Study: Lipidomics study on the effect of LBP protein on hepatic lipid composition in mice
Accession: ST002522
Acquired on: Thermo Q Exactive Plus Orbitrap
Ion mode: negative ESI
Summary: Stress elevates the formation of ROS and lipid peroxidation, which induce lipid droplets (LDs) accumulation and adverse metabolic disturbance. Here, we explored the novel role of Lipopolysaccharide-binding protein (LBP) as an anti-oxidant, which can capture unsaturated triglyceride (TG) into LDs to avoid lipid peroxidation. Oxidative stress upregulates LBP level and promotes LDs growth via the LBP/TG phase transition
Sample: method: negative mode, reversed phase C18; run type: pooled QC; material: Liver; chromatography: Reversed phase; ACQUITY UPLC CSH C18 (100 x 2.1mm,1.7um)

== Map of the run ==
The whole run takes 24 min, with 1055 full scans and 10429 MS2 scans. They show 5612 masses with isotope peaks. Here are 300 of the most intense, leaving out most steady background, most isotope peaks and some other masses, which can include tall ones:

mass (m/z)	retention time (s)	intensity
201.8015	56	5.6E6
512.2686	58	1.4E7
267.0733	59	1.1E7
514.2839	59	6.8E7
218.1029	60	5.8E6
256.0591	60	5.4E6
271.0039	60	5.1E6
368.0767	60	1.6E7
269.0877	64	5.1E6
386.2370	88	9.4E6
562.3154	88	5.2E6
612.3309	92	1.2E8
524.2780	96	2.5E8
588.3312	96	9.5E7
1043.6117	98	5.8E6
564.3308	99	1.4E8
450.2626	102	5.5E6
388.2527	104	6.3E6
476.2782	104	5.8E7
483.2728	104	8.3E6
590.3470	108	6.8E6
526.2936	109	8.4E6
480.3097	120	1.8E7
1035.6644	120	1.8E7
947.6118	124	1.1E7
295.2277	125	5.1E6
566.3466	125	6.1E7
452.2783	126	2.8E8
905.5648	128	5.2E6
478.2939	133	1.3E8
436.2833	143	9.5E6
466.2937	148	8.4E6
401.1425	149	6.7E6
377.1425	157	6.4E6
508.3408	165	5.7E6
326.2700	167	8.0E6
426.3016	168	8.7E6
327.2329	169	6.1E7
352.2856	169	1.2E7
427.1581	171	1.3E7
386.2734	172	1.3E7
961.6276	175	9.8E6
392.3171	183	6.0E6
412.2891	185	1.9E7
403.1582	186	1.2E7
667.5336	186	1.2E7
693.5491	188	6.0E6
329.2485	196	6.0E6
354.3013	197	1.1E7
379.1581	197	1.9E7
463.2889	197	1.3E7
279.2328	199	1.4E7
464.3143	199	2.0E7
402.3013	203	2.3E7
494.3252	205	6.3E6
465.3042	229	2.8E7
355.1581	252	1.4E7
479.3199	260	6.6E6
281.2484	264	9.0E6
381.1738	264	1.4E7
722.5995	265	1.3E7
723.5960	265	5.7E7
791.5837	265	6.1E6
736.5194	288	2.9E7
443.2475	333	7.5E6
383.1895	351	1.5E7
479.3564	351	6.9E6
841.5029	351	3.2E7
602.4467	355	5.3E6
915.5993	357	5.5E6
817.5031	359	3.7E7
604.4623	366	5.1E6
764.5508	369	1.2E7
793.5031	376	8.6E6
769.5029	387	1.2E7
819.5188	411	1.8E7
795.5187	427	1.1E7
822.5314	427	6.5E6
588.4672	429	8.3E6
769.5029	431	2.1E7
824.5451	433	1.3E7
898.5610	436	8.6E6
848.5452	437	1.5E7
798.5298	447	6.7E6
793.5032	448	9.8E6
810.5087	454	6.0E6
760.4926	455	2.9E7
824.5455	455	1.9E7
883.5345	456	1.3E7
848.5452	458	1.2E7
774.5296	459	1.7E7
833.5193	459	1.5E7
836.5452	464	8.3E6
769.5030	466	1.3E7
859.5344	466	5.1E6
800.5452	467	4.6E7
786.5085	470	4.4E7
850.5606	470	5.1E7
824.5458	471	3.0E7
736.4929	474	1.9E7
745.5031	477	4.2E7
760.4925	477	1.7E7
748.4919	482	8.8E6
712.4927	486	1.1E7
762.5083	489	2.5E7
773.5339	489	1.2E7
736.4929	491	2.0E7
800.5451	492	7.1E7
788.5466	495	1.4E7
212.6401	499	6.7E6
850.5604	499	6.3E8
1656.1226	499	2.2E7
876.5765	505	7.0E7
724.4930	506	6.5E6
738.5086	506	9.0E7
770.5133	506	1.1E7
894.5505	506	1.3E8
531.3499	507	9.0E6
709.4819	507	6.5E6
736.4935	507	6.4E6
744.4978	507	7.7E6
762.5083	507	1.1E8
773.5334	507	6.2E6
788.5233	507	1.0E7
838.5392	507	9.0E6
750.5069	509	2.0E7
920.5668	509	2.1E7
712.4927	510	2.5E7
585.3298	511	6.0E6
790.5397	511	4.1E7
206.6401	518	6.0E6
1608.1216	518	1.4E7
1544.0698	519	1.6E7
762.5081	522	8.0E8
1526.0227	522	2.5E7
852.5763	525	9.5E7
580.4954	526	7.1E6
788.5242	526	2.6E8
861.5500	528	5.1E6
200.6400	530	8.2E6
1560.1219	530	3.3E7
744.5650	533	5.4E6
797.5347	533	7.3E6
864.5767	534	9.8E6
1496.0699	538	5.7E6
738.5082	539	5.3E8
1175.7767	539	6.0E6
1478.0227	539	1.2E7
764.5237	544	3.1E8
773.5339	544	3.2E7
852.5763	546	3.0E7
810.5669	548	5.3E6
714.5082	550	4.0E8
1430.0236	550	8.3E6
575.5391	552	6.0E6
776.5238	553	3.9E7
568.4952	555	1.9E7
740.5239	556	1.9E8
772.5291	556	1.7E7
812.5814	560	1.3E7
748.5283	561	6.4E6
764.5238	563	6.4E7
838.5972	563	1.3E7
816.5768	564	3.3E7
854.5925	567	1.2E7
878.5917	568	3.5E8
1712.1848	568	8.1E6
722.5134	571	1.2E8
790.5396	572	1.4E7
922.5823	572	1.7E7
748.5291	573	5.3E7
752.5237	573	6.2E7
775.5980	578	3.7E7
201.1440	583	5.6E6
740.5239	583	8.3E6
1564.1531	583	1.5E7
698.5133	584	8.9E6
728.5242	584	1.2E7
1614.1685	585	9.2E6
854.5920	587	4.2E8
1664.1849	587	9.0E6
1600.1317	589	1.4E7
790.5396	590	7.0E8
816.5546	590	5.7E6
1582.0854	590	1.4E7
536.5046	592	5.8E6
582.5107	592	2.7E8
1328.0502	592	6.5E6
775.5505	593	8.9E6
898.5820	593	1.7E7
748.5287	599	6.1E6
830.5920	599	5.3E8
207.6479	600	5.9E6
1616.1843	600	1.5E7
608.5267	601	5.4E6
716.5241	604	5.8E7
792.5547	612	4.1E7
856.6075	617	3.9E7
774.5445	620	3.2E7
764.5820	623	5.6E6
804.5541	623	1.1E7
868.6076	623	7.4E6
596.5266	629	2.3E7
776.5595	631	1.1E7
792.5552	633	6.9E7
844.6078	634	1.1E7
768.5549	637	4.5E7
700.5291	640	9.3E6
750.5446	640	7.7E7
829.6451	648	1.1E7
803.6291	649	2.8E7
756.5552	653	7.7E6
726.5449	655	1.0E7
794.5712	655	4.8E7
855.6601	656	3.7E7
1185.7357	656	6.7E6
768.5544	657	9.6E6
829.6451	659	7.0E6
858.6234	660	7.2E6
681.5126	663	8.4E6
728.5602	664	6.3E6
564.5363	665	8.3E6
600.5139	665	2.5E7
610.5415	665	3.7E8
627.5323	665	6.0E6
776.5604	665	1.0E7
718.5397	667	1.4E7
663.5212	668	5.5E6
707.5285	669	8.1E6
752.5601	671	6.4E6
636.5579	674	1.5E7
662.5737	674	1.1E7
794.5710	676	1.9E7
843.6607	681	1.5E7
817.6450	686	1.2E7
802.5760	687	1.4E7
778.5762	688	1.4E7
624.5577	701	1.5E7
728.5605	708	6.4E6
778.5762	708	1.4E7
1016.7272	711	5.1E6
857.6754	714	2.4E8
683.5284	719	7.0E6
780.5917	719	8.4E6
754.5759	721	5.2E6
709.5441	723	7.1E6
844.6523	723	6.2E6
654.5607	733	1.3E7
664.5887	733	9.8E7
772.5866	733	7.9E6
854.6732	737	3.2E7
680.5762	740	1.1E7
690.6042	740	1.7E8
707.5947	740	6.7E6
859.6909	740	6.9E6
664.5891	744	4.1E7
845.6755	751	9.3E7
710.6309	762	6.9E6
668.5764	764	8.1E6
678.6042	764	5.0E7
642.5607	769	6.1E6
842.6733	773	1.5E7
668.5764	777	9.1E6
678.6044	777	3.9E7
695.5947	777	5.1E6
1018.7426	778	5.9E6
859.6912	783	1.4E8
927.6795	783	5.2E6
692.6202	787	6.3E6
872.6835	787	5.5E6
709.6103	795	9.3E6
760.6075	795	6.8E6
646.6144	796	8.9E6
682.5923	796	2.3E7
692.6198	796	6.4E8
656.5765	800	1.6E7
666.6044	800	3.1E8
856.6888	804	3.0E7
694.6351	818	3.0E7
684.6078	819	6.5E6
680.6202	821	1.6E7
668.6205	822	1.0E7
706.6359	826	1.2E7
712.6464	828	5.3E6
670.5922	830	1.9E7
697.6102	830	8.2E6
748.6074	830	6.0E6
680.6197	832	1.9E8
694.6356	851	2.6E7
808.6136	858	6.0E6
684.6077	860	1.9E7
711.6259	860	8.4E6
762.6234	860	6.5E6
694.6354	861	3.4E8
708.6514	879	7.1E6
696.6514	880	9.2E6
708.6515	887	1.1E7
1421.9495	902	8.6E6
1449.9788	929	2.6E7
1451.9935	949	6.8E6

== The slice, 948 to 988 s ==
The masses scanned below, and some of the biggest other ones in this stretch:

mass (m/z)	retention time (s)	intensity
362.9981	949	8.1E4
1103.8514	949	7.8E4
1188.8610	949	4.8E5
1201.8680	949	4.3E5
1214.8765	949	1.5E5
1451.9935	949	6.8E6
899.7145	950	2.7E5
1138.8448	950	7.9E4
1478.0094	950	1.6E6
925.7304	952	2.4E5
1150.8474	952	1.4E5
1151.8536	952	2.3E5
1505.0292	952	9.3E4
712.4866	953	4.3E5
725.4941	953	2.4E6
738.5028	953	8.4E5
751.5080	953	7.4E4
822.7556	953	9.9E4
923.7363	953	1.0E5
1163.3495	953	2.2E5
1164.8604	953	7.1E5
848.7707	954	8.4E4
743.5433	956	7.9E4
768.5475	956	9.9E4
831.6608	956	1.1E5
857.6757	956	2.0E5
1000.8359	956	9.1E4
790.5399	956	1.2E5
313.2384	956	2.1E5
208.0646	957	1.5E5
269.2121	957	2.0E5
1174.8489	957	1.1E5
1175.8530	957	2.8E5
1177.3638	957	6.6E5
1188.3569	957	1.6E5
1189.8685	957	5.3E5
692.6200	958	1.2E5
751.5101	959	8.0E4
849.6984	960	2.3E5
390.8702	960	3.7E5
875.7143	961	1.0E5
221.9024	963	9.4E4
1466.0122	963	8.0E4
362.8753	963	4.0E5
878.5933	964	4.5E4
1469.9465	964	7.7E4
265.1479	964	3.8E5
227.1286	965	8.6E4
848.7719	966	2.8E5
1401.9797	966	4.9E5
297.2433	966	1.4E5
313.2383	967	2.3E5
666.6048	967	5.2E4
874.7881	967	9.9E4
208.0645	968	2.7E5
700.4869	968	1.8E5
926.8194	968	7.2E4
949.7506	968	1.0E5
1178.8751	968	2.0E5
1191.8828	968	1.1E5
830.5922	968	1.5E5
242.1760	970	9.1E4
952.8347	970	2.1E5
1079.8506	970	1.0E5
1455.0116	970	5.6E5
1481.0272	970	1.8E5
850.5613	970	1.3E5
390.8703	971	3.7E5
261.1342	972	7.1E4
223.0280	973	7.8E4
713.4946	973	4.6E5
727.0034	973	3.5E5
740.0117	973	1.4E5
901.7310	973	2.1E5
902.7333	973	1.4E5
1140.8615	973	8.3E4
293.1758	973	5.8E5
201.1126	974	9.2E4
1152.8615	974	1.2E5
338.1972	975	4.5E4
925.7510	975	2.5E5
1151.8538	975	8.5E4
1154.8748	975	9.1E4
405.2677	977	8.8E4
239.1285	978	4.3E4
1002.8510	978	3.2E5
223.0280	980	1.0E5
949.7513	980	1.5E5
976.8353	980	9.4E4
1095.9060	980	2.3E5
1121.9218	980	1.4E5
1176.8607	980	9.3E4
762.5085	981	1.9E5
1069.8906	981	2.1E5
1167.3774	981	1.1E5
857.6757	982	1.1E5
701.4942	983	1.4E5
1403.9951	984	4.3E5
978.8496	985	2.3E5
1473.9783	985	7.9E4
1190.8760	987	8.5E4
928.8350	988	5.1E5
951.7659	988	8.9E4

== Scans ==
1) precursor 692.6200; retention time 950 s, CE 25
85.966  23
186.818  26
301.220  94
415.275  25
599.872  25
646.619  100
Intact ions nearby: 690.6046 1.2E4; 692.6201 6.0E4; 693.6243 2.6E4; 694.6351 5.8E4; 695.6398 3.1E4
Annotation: Ion formula probably C43H82NO5-.

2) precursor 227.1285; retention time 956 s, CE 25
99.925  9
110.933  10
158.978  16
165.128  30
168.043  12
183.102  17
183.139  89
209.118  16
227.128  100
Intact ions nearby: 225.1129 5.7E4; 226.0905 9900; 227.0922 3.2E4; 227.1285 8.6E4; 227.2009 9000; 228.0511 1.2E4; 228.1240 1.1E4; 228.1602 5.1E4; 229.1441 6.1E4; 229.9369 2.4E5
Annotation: A weak lead: FA 12:2;O2, C12H20O4, [M-H]-.
Assigned peaks: 165.128 C11H17O- (CH2O3 lost) | 183.102 C10H15O3- (C2H4O lost) | 183.139 C11H19O2- (CO2 lost) | 209.118 C12H17O3- (H2O lost) | 227.128 precursor

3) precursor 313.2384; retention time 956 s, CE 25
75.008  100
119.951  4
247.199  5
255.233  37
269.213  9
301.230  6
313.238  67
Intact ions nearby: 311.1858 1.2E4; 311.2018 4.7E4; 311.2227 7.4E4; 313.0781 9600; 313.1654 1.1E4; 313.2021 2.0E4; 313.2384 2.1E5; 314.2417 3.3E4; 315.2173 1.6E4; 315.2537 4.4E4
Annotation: Ion C18H33O4-, likely [M-H]- of C18H34O4; structure open.

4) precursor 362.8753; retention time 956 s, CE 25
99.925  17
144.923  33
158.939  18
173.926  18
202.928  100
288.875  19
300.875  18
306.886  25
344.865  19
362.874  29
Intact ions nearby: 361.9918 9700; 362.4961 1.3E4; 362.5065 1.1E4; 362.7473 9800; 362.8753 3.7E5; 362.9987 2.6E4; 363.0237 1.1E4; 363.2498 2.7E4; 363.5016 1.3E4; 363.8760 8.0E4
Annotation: Likely inorganic or metal-containing ion.

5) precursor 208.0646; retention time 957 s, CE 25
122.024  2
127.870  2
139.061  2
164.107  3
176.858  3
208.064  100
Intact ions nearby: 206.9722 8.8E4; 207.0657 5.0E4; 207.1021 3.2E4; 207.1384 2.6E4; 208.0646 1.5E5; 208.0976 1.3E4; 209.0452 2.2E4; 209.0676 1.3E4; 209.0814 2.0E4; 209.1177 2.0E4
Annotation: Ion formula probably C7H14NO4S-. A better scan would help confirm this.

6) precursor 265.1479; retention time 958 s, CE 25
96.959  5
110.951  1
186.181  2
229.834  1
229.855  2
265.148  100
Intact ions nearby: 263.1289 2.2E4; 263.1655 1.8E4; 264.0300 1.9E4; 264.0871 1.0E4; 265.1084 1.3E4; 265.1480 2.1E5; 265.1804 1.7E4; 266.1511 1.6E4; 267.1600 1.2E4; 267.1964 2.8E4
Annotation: Ion formula probably C12H25O4S-.

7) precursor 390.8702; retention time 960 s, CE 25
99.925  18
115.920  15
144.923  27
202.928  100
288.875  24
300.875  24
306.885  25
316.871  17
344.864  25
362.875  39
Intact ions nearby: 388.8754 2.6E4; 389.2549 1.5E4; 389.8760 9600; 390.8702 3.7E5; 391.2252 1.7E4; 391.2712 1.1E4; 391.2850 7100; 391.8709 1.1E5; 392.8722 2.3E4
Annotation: Likely inorganic or metal-containing ion.

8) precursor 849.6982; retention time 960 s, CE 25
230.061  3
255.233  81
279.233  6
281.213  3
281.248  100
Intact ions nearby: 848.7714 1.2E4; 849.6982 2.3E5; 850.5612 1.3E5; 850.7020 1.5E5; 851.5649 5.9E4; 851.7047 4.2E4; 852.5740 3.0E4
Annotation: Ion formula probably C55H93O6-.
Assigned peaks: 255.233 C16H31O2- | 279.233 C18H31O2- | 281.248 C18H33O2-

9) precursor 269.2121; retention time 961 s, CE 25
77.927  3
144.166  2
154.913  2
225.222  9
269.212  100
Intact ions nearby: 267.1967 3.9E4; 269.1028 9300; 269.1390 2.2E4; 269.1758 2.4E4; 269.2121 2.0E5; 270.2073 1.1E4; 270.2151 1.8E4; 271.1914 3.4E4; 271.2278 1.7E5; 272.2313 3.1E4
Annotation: Ion formula probably C16H29O3-.
Assigned peaks: 225.222 C15H29O- (CO2 lost) | 269.212 precursor

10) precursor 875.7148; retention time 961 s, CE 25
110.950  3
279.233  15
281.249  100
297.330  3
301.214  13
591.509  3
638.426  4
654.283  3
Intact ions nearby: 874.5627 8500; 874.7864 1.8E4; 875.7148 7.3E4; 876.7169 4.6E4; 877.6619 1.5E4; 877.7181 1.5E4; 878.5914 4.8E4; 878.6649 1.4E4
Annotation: Ion formula probably C57H95O6-.
Assigned peaks: 279.233 C18H31O2- | 281.249 C18H33O2-

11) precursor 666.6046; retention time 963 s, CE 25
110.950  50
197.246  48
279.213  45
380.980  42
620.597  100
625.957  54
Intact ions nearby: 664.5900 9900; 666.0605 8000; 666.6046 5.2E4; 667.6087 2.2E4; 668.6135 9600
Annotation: Ion formula C41H80NO5-; adduct and structure open. Some main peaks are unassigned, so the spectrum may be mixed.

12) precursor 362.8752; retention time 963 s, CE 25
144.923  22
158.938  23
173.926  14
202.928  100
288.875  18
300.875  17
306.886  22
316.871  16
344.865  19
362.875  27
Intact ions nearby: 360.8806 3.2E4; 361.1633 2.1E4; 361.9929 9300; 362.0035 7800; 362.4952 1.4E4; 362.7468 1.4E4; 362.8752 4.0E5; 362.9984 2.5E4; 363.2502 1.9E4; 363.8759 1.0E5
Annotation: Likely inorganic or metal-containing ion.

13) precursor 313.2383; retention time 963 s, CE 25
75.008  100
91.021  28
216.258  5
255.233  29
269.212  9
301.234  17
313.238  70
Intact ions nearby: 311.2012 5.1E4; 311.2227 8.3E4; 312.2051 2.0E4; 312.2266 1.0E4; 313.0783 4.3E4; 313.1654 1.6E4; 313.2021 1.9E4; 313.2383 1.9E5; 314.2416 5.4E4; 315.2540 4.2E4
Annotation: Ion C18H33O4-, likely [M-H]- of C18H34O4; structure open.

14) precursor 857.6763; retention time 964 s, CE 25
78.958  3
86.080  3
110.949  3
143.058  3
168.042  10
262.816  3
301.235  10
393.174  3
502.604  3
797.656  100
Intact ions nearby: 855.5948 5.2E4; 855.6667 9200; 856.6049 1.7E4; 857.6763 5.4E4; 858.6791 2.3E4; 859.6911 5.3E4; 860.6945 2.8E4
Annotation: [M+HCOO]- of SM 42:2;O2, C47H93N2O6P (rule-based lipid annotation).
Assigned peaks: 168.042 C4H11NO4P- | 797.656 C46H90N2O6P- (C2H4O2 lost)

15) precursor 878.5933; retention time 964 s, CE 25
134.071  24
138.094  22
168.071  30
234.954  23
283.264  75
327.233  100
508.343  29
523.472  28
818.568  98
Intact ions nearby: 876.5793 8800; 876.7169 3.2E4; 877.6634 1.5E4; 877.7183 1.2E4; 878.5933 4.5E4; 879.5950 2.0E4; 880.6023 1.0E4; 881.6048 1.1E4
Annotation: phosphatidylcholine; PC 18:0_22:6; C48H84NO8P; [M+HCOO]-.
Assigned peaks: 283.264 C18H35O2- | 327.233 C22H31O2- | 508.343 C32H46NO4- | 523.472 C33H63O4- | 818.568 C47H81NO8P- (C2H4O2 lost)

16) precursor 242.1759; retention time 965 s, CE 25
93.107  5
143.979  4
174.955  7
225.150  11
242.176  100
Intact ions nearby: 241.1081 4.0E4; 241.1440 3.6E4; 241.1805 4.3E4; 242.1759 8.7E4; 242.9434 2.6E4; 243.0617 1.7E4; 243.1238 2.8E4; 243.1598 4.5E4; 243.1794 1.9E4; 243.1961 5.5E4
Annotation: Ion formula probably C13H24NO3-. A better scan would help confirm this.

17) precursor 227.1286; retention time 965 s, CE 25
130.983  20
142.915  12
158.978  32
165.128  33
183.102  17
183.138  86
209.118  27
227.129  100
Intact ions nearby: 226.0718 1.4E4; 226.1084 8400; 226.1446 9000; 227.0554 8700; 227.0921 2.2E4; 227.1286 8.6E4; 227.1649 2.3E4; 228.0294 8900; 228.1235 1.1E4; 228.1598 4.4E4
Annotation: A weak lead: FA 12:2;O2, C12H20O4, [M-H]-.
Assigned peaks: 165.128 C11H17O- (CH2O3 lost) | 183.102 C10H15O3- (C2H4O lost) | 183.138 C11H19O2- (CO2 lost) | 209.118 C12H17O3- (H2O lost) | 227.129 precursor

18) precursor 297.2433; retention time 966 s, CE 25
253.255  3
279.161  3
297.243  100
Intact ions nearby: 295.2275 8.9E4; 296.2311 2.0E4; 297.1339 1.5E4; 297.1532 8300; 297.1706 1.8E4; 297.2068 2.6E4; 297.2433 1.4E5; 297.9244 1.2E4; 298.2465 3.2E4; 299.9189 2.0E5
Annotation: Ion formula probably C18H33O3-. A better scan would help confirm this.

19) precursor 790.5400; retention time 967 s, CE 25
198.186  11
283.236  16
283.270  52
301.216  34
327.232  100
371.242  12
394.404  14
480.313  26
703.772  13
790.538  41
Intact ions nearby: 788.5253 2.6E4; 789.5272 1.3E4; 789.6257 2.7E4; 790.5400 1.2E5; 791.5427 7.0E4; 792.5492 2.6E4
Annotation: Ion C45H77NO8P-, likely [M-H]- of C45H78NO8P; structure open.

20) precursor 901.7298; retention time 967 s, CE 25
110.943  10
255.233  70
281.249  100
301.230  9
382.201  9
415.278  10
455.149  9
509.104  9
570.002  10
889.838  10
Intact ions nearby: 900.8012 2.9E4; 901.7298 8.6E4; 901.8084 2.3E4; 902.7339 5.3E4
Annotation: Ion formula probably C59H97O6-. A better scan would help confirm this.
Assigned peaks: 255.233 C16H31O2- | 281.249 C18H33O2-

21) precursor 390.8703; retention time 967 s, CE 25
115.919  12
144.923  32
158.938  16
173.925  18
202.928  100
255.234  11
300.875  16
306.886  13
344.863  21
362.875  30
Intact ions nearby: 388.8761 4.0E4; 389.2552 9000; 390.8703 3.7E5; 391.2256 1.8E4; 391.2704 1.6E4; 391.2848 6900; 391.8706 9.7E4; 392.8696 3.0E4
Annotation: Likely inorganic or metal-containing ion.

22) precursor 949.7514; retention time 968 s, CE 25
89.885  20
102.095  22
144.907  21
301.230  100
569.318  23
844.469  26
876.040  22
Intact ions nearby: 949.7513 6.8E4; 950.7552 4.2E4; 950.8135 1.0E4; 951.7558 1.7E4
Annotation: Ion formula probably C60H101O8-. A better scan would help confirm this. Some main peaks are unassigned, so the spectrum may be mixed.

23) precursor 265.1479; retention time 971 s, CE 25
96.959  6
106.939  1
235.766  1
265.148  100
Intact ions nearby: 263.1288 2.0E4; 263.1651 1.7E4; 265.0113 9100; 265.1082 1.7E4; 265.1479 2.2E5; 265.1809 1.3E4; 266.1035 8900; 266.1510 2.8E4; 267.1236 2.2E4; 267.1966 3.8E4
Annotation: Ion formula probably C12H25O4S-.

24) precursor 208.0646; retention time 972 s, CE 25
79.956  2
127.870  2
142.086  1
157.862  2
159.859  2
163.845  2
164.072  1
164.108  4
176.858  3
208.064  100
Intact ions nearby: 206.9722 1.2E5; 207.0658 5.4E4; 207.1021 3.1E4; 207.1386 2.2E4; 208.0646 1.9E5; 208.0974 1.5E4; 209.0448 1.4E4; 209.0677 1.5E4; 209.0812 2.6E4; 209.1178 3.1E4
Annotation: Likely inorganic or metal-containing ion. A better scan would help confirm this.

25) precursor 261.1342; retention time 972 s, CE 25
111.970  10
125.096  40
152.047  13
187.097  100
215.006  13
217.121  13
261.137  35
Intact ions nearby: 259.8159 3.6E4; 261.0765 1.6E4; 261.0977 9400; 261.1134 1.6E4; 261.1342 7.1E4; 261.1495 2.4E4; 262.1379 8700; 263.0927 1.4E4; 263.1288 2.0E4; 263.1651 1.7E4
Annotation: Ion formula probably C12H21O6-.
Assigned peaks: 187.097 C9H15O4- (C3H6O2 lost) | 261.137 precursor

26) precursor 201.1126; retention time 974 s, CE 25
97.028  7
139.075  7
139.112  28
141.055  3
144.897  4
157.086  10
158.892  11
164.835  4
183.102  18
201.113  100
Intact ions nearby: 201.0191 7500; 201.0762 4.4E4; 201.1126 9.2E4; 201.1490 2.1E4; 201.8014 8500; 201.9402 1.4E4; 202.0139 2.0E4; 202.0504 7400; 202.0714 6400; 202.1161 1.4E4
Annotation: Tentatively Sebacic acid, O=C(O)CCCCCCCCC(=O)O or a related isomer (C10H18O4, [M-H]-). Class: Fatty Acyls.
Possible structures for C10H18O4 [M-H]- (probability): 32% Sebacic acid, O=C(O)CCCCCCCCC(=O)O | 68% other
Assigned peaks: 139.075 C8H11O2- (C2H6O2 lost) | 139.112 C9H15O- (CH2O3 lost) | 141.055 C7H9O3- (C3H8O lost) | 157.086 C8H13O3- (C2H4O lost) | 183.102 C10H15O3- (H2O lost) | 201.113 precursor

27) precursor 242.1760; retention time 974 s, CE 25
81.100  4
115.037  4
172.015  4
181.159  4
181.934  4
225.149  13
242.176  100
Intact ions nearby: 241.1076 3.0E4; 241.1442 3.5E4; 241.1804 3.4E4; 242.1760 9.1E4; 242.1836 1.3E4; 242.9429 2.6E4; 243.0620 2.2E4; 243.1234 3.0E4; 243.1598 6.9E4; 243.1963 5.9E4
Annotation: Ion C13H24NO3-, likely [M-H]- of C13H25NO3; structure open. Class: Fatty Acyls. A better scan would help confirm this.
Assigned peaks: 181.159 C12H21O- (CH3NO2 lost) | 225.149 C13H21O3- (NH3 lost) | 242.176 precursor

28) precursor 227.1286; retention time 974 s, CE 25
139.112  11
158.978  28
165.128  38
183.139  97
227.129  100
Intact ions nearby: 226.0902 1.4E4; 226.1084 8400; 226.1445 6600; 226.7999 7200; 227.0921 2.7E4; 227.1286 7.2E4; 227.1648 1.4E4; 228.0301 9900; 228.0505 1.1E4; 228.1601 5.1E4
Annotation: A weak lead: FA 12:2;O2, C12H20O4, [M-H]-. A better scan would help confirm this.
Assigned peaks: 165.128 C11H17O- (CH2O3 lost) | 183.139 C11H19O2- (CO2 lost) | 227.129 precursor

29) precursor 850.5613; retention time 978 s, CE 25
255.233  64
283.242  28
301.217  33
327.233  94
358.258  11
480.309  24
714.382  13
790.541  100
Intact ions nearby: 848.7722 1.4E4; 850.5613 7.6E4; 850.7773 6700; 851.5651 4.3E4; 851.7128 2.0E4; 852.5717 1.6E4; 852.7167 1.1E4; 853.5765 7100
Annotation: phosphatidylcholine; PC 16:0_22:6; C46H80NO8P; [M+HCOO]-.
Assigned peaks: 255.233 C16H31O2- | 283.242 C21H31- | 301.217 C20H29O2- | 327.233 C22H31O2- | 480.309 C23H47NO7P- | 790.541 C45H77NO8P- (C2H4O2 lost)

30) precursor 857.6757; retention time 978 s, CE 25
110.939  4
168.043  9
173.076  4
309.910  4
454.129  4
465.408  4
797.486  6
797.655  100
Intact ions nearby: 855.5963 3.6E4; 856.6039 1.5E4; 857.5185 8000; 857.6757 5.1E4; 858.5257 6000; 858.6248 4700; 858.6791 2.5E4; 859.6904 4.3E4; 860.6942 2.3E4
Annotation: sphingomyelin; SM 42:2;O2; C47H93N2O6P; [M+HCOO]-.
Assigned peaks: 168.043 C4H11NO4P- | 797.655 C46H90N2O6P- (C2H4O2 lost)

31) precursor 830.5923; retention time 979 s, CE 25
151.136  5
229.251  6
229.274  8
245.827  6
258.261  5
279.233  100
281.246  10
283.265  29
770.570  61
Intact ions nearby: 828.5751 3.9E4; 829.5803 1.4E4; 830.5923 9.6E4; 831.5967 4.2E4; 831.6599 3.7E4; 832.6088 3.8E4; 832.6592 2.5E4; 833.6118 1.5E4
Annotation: phosphatidylcholine; PC 18:0_18:2; C44H84NO8P; [M+HCOO]-. Chain lengths come from the fragments; sn-positions and double-bond positions are open.
Assigned peaks: 279.233 C18H31O2- | 283.265 C18H35O2- | 770.570 C43H81NO8P- (C2H4O2 lost)

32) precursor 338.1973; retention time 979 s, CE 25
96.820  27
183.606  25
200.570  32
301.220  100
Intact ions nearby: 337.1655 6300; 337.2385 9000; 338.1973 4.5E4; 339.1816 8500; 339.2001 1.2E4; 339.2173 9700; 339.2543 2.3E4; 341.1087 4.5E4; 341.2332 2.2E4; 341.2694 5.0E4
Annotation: Ion formula probably C18H28NO5-. A better scan would help confirm this. Some main peaks are unassigned, so the spectrum may be mixed.

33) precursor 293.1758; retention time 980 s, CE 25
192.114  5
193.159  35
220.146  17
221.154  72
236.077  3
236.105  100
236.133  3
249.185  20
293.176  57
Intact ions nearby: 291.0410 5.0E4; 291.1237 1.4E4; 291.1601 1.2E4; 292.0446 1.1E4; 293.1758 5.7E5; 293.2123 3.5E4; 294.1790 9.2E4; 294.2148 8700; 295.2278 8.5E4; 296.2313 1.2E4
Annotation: Formula only (level 4): ion C17H25O4-; adduct uncertain.
Assigned peaks: 193.159 C13H21O- | 220.146 C14H20O2-• | 221.154 C14H21O2- (C3H4O2 lost) | 236.105 C13H16O4-• | 249.185 C16H25O2- (CO2 lost) | 293.176 precursor

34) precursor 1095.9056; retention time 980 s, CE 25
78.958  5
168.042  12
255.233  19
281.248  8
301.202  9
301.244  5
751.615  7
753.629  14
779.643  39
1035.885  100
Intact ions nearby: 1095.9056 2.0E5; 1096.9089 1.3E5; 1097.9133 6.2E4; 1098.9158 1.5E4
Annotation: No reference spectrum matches. Formula: undetermined. Precursor loses C2H4O2 to 1035.885.

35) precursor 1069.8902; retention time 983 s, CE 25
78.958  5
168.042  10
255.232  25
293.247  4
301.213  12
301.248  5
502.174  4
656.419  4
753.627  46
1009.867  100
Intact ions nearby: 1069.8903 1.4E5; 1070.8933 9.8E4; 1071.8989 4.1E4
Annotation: Ion formula probably C62H122N2O9P-.
Possible structures for C61H122N2O7P [M+HCOO]- (probability): 7% CCCCCCCCCCCCCC=CC(OC(=O)CCCCCCCCCCCCCCC)C(COP(=O)(O)OCC[N+](C)(C)C)NC(=O)CCCCCCCCCCCCCCCCCCCCC | 5% CCCCCCCCCCCC=CC(OC(=O)CCCCCCCCCCCCCCC)C(COP(=O)(O)OCC[N+](C)(C)C)NC(=O)CCCCCCCCCCCCCCCCCCCCCCC | 88% other
Assigned peaks: 168.042 C4H11NO4P- | 255.232 C16H31O2- | 301.213 C15H29N2O4- | 753.627 C44H86N2O5P- | 1009.867 C60H118N2O7P- (C2H4O2 lost)

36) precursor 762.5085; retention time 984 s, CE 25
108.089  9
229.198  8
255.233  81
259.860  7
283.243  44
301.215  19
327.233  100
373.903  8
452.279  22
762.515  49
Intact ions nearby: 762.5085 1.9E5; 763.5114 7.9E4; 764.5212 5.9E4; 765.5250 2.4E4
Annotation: Ion C43H73NO8P-, likely [M-H]- of C43H74NO8P; structure open. Class: Glycerophospholipids.
Assigned peaks: 255.233 C16H31O2- | 283.243 C21H31- | 327.233 C22H31O2- | 452.279 C21H43NO7P- | 762.515 precursor

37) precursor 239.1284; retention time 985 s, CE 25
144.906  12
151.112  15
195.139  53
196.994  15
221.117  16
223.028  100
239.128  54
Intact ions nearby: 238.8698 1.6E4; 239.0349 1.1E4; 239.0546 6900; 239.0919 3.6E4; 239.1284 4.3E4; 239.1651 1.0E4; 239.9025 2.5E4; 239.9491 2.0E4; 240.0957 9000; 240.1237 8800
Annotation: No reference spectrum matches. Formula: undetermined. Precursor loses CO2 to 195.139. The spectrum may be mixed.

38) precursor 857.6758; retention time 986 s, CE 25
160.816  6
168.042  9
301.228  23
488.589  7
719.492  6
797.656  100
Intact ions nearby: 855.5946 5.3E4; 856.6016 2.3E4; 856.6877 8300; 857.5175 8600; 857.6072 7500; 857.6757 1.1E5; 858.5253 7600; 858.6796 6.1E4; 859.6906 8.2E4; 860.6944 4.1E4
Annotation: [M+HCOO]- of SM 42:2;O2, C47H93N2O6P (rule-based lipid annotation).
Assigned peaks: 168.042 C4H11NO4P- | 301.228 C19H29N2O-

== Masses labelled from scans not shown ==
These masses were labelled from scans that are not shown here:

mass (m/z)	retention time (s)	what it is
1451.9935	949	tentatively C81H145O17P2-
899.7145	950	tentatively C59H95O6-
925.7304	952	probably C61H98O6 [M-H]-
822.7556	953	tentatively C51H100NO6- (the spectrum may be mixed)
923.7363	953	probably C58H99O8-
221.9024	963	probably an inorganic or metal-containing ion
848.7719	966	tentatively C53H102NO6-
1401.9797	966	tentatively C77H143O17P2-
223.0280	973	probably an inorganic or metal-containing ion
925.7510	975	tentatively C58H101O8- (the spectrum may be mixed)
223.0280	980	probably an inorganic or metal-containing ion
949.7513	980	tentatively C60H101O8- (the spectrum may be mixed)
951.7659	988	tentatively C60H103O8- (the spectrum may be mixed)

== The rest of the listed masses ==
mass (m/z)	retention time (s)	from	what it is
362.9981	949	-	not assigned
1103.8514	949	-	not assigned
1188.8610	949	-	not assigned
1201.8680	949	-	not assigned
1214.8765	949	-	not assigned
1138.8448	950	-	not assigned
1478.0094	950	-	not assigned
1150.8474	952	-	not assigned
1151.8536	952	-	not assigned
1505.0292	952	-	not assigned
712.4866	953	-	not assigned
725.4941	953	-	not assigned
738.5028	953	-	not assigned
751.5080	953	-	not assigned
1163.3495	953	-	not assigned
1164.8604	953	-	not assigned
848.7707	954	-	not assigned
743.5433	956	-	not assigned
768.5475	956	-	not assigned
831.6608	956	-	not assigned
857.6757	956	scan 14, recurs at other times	SM 42:2;O2, C47H93N2O6P [M+HCOO]- (perhaps background, or a peak's tail)
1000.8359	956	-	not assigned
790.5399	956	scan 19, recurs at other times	probably C45H78NO8P [M-H]- (perhaps background, or a peak's tail)
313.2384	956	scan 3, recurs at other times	probably C18H34O4 [M-H]- (perhaps background, or a peak's tail)
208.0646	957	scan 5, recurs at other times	tentatively C7H14NO4S- (perhaps background, or a peak's tail)
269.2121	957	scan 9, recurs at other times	tentatively C16H29O3- (perhaps background, or a peak's tail)
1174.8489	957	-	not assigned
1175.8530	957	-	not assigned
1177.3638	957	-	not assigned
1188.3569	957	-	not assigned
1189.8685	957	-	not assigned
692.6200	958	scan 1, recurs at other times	tentatively C43H82NO5- (perhaps background, or a peak's tail)
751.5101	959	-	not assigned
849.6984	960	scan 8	tentatively C55H93O6-
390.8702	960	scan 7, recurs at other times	probably an inorganic or metal-containing ion (perhaps background, or a peak's tail)
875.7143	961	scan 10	tentatively C57H95O6-
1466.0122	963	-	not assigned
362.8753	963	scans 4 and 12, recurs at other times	probably an inorganic or metal-containing ion (perhaps background, or a peak's tail)
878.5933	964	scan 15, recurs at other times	PC 18:0_22:6, C48H84NO8P [M+HCOO]- (perhaps background, or a peak's tail)
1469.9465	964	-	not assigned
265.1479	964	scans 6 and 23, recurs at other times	tentatively C12H25O4S- (perhaps background, or a peak's tail)
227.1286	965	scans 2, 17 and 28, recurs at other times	tentatively FA 12:2;O2, C12H20O4 [M-H]- (perhaps background, or a peak's tail)
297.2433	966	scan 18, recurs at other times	tentatively C18H33O3- (perhaps background, or a peak's tail)
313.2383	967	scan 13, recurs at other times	probably C18H34O4 [M-H]- (perhaps background, or a peak's tail)
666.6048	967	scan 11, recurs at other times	probably C41H80NO5- (the spectrum may be mixed) (perhaps background, or a peak's tail)
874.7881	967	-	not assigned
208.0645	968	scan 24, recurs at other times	probably an inorganic or metal-containing ion (perhaps background, or a peak's tail)
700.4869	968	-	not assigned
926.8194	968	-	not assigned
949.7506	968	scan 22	tentatively C60H101O8- (the spectrum may be mixed)
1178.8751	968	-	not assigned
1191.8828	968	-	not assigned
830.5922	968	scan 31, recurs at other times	PC 18:0_18:2, C44H84NO8P [M+HCOO]- (perhaps background, or a peak's tail)
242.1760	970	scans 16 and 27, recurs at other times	probably C13H25NO3 [M-H]- (perhaps background, or a peak's tail)
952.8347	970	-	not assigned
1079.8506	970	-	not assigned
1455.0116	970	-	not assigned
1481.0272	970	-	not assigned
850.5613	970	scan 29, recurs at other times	PC 16:0_22:6, C46H80NO8P [M+HCOO]- (perhaps background, or a peak's tail)
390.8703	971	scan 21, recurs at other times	probably an inorganic or metal-containing ion (perhaps background, or a peak's tail)
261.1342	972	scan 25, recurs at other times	tentatively C12H21O6- (perhaps background, or a peak's tail)
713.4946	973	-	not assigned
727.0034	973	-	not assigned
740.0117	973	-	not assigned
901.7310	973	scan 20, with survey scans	probably an isotope peak of 899.7352, and not the ion that its scan alone suggests
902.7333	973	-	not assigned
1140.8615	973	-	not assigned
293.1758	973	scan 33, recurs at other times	C17H25O4- (perhaps background, or a peak's tail)
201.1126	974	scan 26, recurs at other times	tentatively Sebacic acid or an isomer, C10H18O4 [M-H]- (perhaps background, or a peak's tail)
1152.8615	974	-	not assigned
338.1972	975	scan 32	tentatively C18H28NO5- (the spectrum may be mixed)
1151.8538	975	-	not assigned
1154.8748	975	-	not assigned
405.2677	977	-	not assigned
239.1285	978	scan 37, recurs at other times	not assigned (perhaps background, or a peak's tail)
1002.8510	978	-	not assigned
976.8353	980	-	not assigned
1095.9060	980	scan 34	not assigned
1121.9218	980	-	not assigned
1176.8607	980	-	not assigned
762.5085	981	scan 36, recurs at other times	probably C43H74NO8P [M-H]- (perhaps background, or a peak's tail)
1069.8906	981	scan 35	tentatively C62H122N2O9P-
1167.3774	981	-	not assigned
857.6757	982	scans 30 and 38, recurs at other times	SM 42:2;O2, C47H93N2O6P [M+HCOO]- (perhaps background, or a peak's tail)
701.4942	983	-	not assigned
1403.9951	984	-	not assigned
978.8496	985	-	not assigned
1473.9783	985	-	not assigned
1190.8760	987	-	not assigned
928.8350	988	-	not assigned